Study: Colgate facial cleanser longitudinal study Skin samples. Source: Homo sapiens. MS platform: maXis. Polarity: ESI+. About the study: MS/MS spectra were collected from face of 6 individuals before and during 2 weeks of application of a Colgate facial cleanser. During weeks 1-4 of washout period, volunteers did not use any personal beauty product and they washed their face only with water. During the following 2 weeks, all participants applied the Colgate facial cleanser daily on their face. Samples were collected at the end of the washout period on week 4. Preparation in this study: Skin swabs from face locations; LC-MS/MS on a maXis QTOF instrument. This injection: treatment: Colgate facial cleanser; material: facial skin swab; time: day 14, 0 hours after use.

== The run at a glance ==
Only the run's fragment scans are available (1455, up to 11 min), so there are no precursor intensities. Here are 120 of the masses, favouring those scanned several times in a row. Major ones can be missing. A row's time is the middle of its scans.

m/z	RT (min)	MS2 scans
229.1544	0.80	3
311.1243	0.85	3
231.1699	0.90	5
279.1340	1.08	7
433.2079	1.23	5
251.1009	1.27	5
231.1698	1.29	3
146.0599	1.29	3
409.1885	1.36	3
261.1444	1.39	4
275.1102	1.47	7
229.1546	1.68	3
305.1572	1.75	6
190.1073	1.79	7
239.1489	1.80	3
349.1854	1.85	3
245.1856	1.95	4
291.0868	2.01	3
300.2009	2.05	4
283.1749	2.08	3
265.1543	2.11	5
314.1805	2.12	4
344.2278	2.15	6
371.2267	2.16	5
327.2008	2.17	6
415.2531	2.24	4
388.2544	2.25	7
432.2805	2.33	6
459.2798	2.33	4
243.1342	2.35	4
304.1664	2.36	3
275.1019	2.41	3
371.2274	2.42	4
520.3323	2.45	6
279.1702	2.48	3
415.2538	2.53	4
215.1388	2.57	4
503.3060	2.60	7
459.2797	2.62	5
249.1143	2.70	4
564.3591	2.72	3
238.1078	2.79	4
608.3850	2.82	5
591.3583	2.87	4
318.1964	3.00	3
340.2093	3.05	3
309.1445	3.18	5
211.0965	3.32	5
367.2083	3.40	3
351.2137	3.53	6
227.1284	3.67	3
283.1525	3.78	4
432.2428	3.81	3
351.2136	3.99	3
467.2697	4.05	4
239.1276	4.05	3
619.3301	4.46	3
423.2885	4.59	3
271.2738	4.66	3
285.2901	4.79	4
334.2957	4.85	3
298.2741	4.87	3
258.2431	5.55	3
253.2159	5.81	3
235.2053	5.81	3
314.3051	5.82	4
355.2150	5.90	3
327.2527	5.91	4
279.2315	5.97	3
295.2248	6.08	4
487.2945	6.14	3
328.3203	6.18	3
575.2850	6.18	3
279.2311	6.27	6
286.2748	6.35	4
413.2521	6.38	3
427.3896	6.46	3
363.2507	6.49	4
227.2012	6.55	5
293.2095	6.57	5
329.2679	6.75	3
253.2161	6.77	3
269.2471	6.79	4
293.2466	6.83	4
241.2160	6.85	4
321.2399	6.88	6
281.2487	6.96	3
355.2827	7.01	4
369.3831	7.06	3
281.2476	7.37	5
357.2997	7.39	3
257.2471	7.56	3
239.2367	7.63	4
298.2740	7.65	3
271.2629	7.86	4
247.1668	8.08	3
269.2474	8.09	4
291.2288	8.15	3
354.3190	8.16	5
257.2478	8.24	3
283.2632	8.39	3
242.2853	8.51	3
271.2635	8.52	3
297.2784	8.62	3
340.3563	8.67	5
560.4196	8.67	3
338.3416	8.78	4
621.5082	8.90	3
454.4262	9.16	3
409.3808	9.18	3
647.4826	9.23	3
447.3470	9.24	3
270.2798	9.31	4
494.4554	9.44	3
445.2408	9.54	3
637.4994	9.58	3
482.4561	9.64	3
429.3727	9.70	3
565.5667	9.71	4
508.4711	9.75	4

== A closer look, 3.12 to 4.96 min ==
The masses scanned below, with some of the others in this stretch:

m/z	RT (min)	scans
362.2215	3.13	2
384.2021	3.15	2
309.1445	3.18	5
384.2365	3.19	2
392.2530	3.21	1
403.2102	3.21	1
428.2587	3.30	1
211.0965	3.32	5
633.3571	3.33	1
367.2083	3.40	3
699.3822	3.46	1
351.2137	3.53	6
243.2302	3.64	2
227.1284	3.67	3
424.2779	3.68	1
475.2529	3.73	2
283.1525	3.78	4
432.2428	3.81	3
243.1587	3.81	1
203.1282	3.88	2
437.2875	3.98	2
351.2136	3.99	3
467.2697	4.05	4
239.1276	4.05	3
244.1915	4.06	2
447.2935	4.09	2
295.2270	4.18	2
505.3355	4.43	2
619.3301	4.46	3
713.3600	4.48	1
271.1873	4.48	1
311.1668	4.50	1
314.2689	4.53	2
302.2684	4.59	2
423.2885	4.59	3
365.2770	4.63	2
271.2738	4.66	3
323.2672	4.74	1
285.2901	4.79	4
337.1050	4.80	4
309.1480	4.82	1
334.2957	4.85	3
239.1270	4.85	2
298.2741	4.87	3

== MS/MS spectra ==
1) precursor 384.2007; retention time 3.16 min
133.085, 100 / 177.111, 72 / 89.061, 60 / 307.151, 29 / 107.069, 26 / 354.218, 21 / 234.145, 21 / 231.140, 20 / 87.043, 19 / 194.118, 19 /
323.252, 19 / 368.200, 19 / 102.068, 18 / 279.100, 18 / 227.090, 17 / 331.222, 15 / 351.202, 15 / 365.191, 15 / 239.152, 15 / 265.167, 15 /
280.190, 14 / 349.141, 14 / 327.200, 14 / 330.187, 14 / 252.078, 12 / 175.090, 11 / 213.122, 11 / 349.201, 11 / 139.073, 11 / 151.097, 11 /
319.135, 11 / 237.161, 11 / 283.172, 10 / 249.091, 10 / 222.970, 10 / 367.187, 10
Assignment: Best ion formula, uncertain: C19H30NO7+.
Annotated peaks: 307.151 C17H23O5+ loss of C2H7NO2 | 280.190 C16H26NO3+ | 231.140 C15H19O2+ | 227.090 C11H15O5+ | 194.118 C11H16NO2+ | 177.111 C8H17O4+ | 151.097 C6H15O4+ | 133.085 C6H13O3+ | 107.069 C4H11O3+ | 87.043 C4H7O2+

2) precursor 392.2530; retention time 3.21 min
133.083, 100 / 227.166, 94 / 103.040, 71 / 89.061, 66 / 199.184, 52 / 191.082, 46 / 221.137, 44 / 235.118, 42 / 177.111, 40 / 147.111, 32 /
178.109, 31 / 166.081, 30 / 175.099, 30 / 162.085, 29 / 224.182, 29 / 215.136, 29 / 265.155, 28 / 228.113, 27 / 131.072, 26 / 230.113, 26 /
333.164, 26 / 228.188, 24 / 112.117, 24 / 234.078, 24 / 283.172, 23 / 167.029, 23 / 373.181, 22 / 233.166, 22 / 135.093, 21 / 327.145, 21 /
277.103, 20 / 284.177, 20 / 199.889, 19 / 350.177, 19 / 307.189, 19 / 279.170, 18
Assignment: Tentatively Phe-Ile-Leu, CCC(C)C(NC(=O)C(N)Cc1ccccc1)C(=O)NC(CC(C)C)C(=O)O or a related isomer (C21H33N3O4, [M+H]+). This scan alone may not settle the call.
Annotated peaks: 307.189 C18H27O4+ loss of C3H7N3 | 279.170 C15H23N2O3+ | 265.155 C14H21N2O3+ | 233.166 C14H21N2O+ | 230.113 C9H16N3O4+ | 227.166 C13H23O3+ | 191.082 C10H11N2O2+ | 166.081 C4H12N3O4+ | 103.040 C4H7O3+

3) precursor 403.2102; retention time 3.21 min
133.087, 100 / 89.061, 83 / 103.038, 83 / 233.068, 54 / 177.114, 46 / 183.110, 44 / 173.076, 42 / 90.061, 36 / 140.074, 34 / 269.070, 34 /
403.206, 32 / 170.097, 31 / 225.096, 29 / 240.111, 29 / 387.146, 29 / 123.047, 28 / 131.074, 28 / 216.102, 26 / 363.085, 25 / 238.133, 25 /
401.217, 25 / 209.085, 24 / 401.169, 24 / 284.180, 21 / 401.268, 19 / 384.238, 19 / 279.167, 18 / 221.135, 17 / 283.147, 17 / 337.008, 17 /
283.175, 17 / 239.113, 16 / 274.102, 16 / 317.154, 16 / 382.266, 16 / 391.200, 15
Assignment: Fragments with one fitting formula: 170.097 C12H12N+, 103.038 C4H7O3+. Formula: undetermined. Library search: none.

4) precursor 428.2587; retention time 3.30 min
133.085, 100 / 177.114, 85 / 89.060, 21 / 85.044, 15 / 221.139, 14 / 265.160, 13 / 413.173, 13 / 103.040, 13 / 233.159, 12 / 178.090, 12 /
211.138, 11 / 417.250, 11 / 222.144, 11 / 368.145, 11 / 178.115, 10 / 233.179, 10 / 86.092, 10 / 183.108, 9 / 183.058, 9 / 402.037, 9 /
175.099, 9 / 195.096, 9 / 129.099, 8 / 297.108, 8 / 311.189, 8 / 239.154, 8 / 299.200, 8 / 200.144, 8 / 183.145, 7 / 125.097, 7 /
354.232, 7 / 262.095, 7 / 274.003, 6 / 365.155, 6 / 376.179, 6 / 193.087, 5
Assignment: Fragments with one fitting formula: 125.097 C8H13O+, 89.060 C4H9O2+. Commonly read as 89.060 (polyethylene glycol unit), though other structures fit. Formula: undetermined. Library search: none.

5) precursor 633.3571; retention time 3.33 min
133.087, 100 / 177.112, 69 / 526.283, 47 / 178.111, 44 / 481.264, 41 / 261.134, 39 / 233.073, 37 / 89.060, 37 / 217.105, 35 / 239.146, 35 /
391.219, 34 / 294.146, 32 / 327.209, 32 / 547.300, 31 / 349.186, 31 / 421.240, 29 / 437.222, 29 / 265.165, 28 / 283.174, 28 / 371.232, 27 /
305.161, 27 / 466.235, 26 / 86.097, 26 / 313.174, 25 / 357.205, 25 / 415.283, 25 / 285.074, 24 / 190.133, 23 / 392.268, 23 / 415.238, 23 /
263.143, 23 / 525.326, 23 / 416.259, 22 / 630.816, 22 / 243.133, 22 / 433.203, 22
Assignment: Fragments with one fitting formula: 89.060 C4H9O2+, 86.097 C5H12N+. Commonly read as 89.060 (polyethylene glycol unit), 86.097 (leucine or isoleucine immonium), though other structures fit. Formula: undetermined. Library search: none.

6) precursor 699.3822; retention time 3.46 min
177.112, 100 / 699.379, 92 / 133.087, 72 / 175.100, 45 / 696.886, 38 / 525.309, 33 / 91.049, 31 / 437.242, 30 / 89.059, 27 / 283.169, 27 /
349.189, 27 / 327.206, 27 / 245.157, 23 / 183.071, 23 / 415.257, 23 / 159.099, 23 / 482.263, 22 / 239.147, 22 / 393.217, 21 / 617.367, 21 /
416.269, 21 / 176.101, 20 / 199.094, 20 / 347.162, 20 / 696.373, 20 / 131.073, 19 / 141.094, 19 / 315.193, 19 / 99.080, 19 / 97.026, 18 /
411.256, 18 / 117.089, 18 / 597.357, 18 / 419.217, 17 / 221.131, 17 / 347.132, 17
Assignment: Fragments with one fitting formula: 89.059 C4H9O2+. Commonly read as 89.059 (polyethylene glycol unit), though other structures fit. Formula: undetermined. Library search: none.

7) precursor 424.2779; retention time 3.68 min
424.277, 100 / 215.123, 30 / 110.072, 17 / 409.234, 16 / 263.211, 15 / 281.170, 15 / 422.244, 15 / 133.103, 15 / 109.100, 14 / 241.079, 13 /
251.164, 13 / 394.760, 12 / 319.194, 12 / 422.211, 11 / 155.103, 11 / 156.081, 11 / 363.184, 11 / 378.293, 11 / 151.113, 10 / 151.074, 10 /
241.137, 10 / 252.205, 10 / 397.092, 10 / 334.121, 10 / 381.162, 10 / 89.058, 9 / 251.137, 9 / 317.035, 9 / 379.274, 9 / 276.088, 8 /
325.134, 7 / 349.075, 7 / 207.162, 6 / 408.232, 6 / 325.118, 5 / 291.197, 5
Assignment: Fragments with one fitting formula: 156.081 C11H10N+, 151.113 C10H15O+, 89.058 C4H9O2+. Commonly read as 89.058 (polyethylene glycol unit), though other structures fit. Formula: undetermined. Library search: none.

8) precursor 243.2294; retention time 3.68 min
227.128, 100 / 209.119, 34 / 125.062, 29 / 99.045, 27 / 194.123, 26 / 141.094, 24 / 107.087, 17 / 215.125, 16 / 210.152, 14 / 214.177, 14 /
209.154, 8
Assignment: Best ion formula, uncertain: C15H31O2+. This scan alone may not settle the call. Much of the strong signal is not assigned to this ion.

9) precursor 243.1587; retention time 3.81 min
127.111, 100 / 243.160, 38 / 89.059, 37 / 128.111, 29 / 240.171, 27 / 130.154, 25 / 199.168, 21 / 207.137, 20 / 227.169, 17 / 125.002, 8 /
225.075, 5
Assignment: Best ion formula, uncertain: C13H23O4+. This scan alone may not settle the call.
Annotated peaks: 243.160 C13H23O4+ precursor | 207.137 C13H19O2+ loss of 2 H2O | 199.168 C12H23O2+ loss of CO2 | 127.111 C8H15O+ | 89.059 C4H9O2+

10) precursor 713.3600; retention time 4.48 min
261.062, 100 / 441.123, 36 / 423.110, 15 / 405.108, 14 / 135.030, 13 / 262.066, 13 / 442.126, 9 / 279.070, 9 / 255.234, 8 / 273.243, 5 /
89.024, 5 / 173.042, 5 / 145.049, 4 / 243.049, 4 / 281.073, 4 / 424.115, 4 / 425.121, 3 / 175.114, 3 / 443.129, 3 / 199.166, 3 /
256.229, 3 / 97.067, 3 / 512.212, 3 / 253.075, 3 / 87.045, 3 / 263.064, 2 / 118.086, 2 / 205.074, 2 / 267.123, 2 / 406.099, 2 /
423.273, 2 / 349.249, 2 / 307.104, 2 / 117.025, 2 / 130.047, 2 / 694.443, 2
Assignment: Best ion formula, uncertain: C32H57O17+.
Annotated peaks: 441.123 C16H25O14+ | 423.110 C16H23O13+ | 279.070 C10H15O9+ | 273.243 C16H33O3+ | 261.062 C10H13O8+ | 243.049 C10H11O7+ | 145.049 C6H9O4+ | 89.024 C3H5O3+

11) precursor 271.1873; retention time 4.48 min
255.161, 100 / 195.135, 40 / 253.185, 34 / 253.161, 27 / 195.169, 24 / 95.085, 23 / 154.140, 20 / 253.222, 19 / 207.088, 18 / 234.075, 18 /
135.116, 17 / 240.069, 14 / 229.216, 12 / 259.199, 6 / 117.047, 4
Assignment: Best ion formula, uncertain: C15H27O4+. This scan alone may not settle the call. Much of the strong signal is not assigned to this ion.

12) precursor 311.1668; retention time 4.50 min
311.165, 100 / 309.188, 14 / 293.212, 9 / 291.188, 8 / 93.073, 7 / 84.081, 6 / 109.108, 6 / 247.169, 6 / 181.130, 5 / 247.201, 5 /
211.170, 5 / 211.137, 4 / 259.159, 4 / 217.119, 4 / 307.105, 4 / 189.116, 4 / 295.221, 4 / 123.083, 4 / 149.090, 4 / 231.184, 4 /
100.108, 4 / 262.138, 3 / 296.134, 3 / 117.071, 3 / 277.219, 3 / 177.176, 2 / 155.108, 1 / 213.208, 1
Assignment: Fragments with one fitting formula: 155.108 C9H15O2+, 117.071 C9H9+, 84.081 C5H10N+. Commonly read as 84.081 (lysine or pipecolate immonium), though other structures fit. Formula: undetermined. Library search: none.

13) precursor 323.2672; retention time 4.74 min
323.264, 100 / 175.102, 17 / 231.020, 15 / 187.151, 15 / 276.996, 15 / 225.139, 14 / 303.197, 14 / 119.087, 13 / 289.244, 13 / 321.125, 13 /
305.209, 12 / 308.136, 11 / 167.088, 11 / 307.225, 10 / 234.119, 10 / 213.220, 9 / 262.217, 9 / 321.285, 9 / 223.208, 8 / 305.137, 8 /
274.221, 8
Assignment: Best ion formula, uncertain: C17H36N2NaO2+. Another ion of the same compound would help confirm this.

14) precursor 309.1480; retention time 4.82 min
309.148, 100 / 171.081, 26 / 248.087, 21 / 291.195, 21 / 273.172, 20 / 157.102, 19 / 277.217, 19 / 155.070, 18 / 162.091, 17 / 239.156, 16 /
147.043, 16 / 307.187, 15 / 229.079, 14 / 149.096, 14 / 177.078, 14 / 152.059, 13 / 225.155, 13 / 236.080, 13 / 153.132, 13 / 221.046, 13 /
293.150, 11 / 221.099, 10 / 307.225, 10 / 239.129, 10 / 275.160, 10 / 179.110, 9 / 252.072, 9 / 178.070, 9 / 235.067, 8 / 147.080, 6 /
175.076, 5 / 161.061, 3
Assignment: Best ion formula, uncertain: C20H21O3+. Much of the strong signal is not assigned to this ion.

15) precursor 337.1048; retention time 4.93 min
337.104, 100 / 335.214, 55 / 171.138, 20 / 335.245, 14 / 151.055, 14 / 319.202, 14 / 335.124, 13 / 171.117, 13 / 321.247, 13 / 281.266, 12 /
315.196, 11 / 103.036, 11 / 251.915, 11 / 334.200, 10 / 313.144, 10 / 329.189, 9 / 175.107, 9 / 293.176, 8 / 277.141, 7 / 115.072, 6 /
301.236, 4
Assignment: Ion formula C18H18NaO5+; adduct and structure open. Another ion of the same compound would help confirm this.

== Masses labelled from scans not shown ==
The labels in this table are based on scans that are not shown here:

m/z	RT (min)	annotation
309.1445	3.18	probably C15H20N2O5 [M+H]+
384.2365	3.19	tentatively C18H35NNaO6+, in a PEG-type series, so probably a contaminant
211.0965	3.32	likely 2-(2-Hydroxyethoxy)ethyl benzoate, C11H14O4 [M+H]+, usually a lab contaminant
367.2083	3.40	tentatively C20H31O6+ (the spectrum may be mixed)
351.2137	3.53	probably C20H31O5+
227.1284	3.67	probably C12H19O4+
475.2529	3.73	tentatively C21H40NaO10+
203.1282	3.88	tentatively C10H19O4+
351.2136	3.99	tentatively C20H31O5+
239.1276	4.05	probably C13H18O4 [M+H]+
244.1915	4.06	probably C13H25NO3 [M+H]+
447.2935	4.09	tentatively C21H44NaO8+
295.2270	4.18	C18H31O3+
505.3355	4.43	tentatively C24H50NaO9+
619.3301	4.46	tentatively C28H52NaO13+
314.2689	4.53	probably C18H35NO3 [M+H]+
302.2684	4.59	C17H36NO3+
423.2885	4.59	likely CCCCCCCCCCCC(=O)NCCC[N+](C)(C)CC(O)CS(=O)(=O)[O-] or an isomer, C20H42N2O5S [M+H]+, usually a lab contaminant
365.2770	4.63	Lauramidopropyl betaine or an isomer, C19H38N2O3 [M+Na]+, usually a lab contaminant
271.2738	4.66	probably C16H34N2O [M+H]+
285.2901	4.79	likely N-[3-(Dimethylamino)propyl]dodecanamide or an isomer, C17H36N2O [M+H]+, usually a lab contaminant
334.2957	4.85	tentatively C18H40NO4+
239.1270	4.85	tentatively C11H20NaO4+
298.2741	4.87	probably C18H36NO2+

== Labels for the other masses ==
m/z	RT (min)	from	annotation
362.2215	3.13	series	probably a PEG-type polymer or detergent, one of a series 44.026 Da apart in neutral mass
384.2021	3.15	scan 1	tentatively C19H30NO7+, in a PEG-type series, so probably a contaminant
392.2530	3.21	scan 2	tentatively Phe-Ile-Leu or an isomer, C21H33N3O4 [M+H]+
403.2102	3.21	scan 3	not assigned
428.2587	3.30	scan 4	not assigned
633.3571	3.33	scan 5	not assigned
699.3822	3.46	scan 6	not assigned
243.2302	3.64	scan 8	tentatively C15H31O2+ (the spectrum may be mixed)
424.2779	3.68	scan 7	not assigned
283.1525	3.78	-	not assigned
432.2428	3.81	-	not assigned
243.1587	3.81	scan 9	tentatively C13H23O4+
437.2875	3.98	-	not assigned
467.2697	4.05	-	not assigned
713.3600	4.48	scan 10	tentatively C32H57O17+
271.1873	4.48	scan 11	tentatively C15H27O4+ (the spectrum may be mixed)
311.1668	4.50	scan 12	not assigned
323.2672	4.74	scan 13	tentatively C17H36N2NaO2+
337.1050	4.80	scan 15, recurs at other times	probably C18H18NaO5+ (perhaps background, or a peak's tail)
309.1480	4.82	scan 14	tentatively C20H21O3+ (the spectrum may be mixed)